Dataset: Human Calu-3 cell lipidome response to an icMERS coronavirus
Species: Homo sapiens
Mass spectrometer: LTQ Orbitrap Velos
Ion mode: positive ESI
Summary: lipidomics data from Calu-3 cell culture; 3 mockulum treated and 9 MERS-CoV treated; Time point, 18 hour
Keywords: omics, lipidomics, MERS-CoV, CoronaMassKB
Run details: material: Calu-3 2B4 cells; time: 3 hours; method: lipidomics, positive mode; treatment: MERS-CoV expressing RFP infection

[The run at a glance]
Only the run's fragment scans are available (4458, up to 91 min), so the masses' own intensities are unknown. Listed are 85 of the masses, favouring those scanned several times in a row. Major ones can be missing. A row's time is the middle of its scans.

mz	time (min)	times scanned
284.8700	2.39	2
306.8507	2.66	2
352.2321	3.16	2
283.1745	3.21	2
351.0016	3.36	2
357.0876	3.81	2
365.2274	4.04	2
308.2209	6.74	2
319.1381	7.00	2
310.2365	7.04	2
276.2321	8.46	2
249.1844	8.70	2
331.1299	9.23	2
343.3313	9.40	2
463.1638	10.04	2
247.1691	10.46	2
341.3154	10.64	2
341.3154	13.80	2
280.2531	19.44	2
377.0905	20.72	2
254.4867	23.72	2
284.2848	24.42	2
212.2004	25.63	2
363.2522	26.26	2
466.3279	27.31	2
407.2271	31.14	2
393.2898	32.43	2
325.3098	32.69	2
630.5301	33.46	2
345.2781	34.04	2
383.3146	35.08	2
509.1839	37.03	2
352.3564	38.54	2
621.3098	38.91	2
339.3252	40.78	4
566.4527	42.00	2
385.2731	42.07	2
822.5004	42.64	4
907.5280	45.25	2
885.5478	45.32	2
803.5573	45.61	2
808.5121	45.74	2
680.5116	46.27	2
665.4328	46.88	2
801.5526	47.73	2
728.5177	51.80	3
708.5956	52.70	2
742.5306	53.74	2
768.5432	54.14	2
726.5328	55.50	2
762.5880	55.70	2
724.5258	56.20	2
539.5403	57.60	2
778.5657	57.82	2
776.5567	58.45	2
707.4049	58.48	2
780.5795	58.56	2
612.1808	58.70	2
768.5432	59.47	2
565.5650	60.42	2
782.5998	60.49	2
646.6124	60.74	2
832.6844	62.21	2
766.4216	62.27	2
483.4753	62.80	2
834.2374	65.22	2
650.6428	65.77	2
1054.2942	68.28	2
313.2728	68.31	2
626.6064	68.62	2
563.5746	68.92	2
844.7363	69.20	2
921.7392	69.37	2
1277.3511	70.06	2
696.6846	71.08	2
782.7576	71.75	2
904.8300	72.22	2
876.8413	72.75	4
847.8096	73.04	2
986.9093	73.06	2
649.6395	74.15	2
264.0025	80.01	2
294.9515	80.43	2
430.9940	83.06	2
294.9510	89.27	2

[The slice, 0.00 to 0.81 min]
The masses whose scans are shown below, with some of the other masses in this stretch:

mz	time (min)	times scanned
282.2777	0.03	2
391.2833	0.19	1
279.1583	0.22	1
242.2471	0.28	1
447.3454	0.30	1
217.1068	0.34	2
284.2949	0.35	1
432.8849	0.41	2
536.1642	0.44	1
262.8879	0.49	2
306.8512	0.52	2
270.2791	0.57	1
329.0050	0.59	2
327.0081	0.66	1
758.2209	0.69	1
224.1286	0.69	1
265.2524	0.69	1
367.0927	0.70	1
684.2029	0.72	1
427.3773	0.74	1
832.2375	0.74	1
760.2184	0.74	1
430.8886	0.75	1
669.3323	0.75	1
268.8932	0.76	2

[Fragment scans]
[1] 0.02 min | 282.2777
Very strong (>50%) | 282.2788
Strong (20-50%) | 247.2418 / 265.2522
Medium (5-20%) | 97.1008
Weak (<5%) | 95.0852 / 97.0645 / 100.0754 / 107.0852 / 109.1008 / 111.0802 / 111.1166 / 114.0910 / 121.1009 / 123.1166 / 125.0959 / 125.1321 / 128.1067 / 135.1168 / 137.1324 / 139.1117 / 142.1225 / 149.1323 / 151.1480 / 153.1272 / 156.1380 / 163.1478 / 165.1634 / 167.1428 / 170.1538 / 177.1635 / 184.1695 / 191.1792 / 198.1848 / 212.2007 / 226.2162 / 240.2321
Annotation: A weak lead: FA 18:1 amide, C18H35NO, [M+H]+. Estimated probability 0.61.
Assigned peaks: 95.0852: C7H11+ (C11H25NO lost); 97.0645: C6H9O+ (C12H27N lost); 97.1008: C7H13+ (C11H23NO lost); 100.0754: C5H10NO+ (C13H26 lost); 107.0852: C8H11+; 109.1008: C8H13+ (C10H23NO lost); 111.0802: C7H11O+ (C11H25N lost); 111.1166: C8H15+ (C10H21NO lost); 114.0910: C6H12NO+ (C12H24 lost); 121.1009: C9H13+; 123.1166: C9H15+ (C9H21NO lost); 125.0959: C8H13O+ (C10H23N lost); 125.1321: C9H17+ (C9H19NO lost); 128.1067: C7H14NO+ (C11H22 lost); 135.1168: C10H15+; 137.1324: C10H17+ (C8H19NO lost); 139.1117: C9H15O+ (C9H21N lost); 142.1225: C8H16NO+ (C10H20 lost); 149.1323: C11H17+; 151.1480: C11H19+ (C7H17NO lost); 153.1272: C10H17O+ (C8H19N lost); 156.1380: C9H18NO+ (C9H18 lost); 165.1634: C12H21+ (C6H15NO lost); 167.1428: C11H19O+ (C7H17N lost); 170.1538: C10H20NO+ (C8H16 lost); 184.1695: C11H22NO+ (C7H14 lost); 198.1848: C12H24NO+ (C6H12 lost); 212.2007: C13H26NO+ (C5H10 lost); 226.2162: C14H28NO+ (C4H8 lost); 240.2321: C15H30NO+ (C3H6 lost); 247.2418: C18H31+ (H2O + NH3 lost); 265.2522: C18H33O+ (NH3 lost); 282.2788: C18H36NO+ precursor

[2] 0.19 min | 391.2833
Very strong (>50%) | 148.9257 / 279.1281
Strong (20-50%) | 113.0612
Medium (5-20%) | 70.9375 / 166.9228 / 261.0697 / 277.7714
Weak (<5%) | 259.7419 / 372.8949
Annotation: Ion formula probably C24H39O4+. A better scan would help confirm this. Much of the strong signal is not assigned to this ion.

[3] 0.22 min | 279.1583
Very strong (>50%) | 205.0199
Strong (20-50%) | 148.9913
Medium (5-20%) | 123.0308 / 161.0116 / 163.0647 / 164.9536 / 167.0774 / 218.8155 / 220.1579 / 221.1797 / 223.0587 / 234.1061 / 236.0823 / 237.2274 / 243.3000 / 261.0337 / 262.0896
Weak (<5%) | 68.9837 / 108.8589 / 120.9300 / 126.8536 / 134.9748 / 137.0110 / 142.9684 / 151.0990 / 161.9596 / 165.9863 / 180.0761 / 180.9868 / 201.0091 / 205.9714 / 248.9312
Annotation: The ion is C16H23O4+. A better scan would help confirm this. Much of the strong signal is not assigned to this ion.

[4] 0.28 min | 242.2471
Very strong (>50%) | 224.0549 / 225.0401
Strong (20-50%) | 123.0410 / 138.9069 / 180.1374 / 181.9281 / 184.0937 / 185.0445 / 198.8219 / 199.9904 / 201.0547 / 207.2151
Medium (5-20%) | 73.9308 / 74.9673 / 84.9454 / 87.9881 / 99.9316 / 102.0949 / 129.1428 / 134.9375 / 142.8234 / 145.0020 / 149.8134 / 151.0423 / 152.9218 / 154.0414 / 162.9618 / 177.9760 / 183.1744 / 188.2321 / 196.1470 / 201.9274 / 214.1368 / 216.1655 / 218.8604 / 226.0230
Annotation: Ion formula probably C15H32NO+. A better scan would help confirm this.

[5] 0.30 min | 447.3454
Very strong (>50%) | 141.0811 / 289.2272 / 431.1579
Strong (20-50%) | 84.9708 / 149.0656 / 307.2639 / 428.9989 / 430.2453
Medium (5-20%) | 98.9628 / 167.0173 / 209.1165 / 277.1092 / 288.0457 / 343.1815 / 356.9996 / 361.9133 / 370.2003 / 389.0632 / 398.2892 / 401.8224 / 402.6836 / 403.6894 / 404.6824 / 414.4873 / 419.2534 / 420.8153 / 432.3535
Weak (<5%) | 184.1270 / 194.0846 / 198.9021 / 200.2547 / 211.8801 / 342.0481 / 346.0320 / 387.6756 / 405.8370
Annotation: Ion formula probably C28H47O4+. Much of the strong signal is not assigned to this ion.

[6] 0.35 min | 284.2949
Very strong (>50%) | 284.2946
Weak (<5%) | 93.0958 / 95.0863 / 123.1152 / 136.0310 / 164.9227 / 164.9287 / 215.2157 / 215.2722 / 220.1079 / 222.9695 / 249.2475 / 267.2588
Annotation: Ion formula probably C18H38NO+.

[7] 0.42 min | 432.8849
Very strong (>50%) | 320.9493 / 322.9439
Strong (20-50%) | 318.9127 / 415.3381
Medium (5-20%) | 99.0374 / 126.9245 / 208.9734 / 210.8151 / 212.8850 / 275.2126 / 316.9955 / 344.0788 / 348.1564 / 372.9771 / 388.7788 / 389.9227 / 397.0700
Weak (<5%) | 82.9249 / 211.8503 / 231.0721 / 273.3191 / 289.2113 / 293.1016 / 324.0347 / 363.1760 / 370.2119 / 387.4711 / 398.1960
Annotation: Likely inorganic or metal-containing ion. A better scan would help confirm this. Estimated probability 0.78.

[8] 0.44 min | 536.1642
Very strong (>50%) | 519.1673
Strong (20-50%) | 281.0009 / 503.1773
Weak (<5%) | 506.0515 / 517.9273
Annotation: Likely siloxane background ion. A better scan would help confirm this. Estimated probability 0.93.

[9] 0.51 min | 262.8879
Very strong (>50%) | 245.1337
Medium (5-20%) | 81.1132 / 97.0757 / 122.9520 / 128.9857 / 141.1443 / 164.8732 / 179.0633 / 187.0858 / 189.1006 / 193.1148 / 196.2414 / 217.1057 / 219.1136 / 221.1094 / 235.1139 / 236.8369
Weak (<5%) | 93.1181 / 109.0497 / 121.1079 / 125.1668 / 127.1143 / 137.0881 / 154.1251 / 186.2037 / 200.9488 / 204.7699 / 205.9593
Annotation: Likely inorganic or metal-containing ion. A better scan would help confirm this. Estimated probability 0.78.

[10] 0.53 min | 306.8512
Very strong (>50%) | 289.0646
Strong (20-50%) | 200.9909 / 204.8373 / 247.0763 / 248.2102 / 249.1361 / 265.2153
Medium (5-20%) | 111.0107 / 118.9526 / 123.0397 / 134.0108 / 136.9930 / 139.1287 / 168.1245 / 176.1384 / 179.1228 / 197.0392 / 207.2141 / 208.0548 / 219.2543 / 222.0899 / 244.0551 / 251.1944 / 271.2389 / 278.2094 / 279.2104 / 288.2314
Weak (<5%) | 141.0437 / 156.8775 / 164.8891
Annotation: Likely inorganic or metal-containing ion. A better scan would help confirm this. Estimated probability 0.78.

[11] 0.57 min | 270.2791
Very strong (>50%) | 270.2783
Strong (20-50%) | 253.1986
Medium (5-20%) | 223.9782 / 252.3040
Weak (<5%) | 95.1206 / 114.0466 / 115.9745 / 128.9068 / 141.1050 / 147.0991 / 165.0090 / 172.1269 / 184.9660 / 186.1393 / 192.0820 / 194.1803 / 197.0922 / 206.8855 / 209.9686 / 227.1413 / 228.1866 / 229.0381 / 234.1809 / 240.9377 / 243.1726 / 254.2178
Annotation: Ion formula probably C17H36NO+. A better scan would help confirm this.

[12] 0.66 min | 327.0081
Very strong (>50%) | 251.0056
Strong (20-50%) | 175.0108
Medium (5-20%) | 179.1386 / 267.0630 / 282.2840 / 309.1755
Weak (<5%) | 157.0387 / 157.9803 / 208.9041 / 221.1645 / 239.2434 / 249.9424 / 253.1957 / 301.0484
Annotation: Ion formula probably C9H19Cl3O4P+. A better scan would help confirm this. Much of the strong signal is not assigned to this ion.

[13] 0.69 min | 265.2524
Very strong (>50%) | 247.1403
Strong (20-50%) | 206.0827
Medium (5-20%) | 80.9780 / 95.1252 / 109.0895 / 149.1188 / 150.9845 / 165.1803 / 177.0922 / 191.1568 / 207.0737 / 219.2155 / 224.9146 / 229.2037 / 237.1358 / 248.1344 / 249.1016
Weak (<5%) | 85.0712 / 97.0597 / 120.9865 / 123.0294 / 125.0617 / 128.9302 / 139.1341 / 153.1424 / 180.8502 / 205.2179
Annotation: Ion formula probably C18H33O+. A better scan would help confirm this. Much of the strong signal is not assigned to this ion.

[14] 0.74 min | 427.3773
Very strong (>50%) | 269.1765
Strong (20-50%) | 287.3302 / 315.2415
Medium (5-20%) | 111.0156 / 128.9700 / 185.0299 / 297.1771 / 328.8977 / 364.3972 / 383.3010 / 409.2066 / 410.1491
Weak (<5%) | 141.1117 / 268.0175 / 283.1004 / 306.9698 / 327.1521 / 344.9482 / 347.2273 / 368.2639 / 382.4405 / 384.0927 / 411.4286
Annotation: Ion formula probably C26H51O4+. A better scan would help confirm this. Much of the strong signal is not assigned to this ion.

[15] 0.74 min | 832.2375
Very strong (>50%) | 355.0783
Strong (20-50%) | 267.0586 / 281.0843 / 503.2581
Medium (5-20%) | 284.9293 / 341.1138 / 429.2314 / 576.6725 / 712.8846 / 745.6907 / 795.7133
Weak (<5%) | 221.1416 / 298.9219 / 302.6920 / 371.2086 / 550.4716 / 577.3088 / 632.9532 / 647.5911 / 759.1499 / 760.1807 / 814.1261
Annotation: Likely siloxane background ion. A better scan would help confirm this. Estimated probability 0.93.

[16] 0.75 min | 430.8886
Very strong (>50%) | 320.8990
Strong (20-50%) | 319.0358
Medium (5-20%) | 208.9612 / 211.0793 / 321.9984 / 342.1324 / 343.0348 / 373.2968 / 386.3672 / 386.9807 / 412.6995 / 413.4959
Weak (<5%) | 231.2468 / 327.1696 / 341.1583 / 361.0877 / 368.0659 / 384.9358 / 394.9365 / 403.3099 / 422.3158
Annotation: Likely inorganic or metal-containing ion. A better scan would help confirm this. Estimated probability 0.51.

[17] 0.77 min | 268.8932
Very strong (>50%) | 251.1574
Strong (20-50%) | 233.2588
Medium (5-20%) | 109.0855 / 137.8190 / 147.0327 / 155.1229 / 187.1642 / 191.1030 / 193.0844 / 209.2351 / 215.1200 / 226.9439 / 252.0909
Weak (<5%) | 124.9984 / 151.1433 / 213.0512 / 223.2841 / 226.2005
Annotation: Likely inorganic or metal-containing ion. A better scan would help confirm this. Estimated probability 0.78.

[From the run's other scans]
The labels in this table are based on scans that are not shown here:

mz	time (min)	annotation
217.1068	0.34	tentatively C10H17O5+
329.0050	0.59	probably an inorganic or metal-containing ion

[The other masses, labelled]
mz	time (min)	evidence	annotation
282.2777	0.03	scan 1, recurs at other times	tentatively FA 18:1 amide, C18H35NO [M+H]+, usually a lab contaminant (perhaps background, or a peak's tail)
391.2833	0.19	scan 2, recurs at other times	tentatively C24H39O4+ (the spectrum may be mixed) (perhaps background, or a peak's tail)
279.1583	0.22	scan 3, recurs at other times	probably C16H23O4+ (the spectrum may be mixed) (perhaps background, or a peak's tail)
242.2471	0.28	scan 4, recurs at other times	tentatively C15H32NO+ (perhaps background, or a peak's tail)
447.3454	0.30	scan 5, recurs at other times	tentatively C28H47O4+ (the spectrum may be mixed) (perhaps background, or a peak's tail)
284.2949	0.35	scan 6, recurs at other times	tentatively C18H38NO+ (perhaps background, or a peak's tail)
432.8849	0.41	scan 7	probably an inorganic or metal-containing ion
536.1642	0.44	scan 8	probably a siloxane background ion
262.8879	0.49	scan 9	probably an inorganic or metal-containing ion
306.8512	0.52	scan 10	probably an inorganic or metal-containing ion
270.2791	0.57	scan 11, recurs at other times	tentatively C17H36NO+ (perhaps background, or a peak's tail)
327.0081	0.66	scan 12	tentatively C9H19Cl3O4P+ (the spectrum may be mixed)
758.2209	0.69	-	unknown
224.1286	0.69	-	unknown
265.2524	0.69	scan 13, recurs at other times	tentatively C18H33O+ (the spectrum may be mixed) (perhaps background, or a peak's tail)
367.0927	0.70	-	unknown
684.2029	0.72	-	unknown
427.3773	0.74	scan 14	tentatively C26H51O4+ (the spectrum may be mixed)
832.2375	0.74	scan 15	probably a siloxane background ion
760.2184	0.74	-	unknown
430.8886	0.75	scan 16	probably an inorganic or metal-containing ion
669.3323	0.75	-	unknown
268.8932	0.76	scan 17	probably an inorganic or metal-containing ion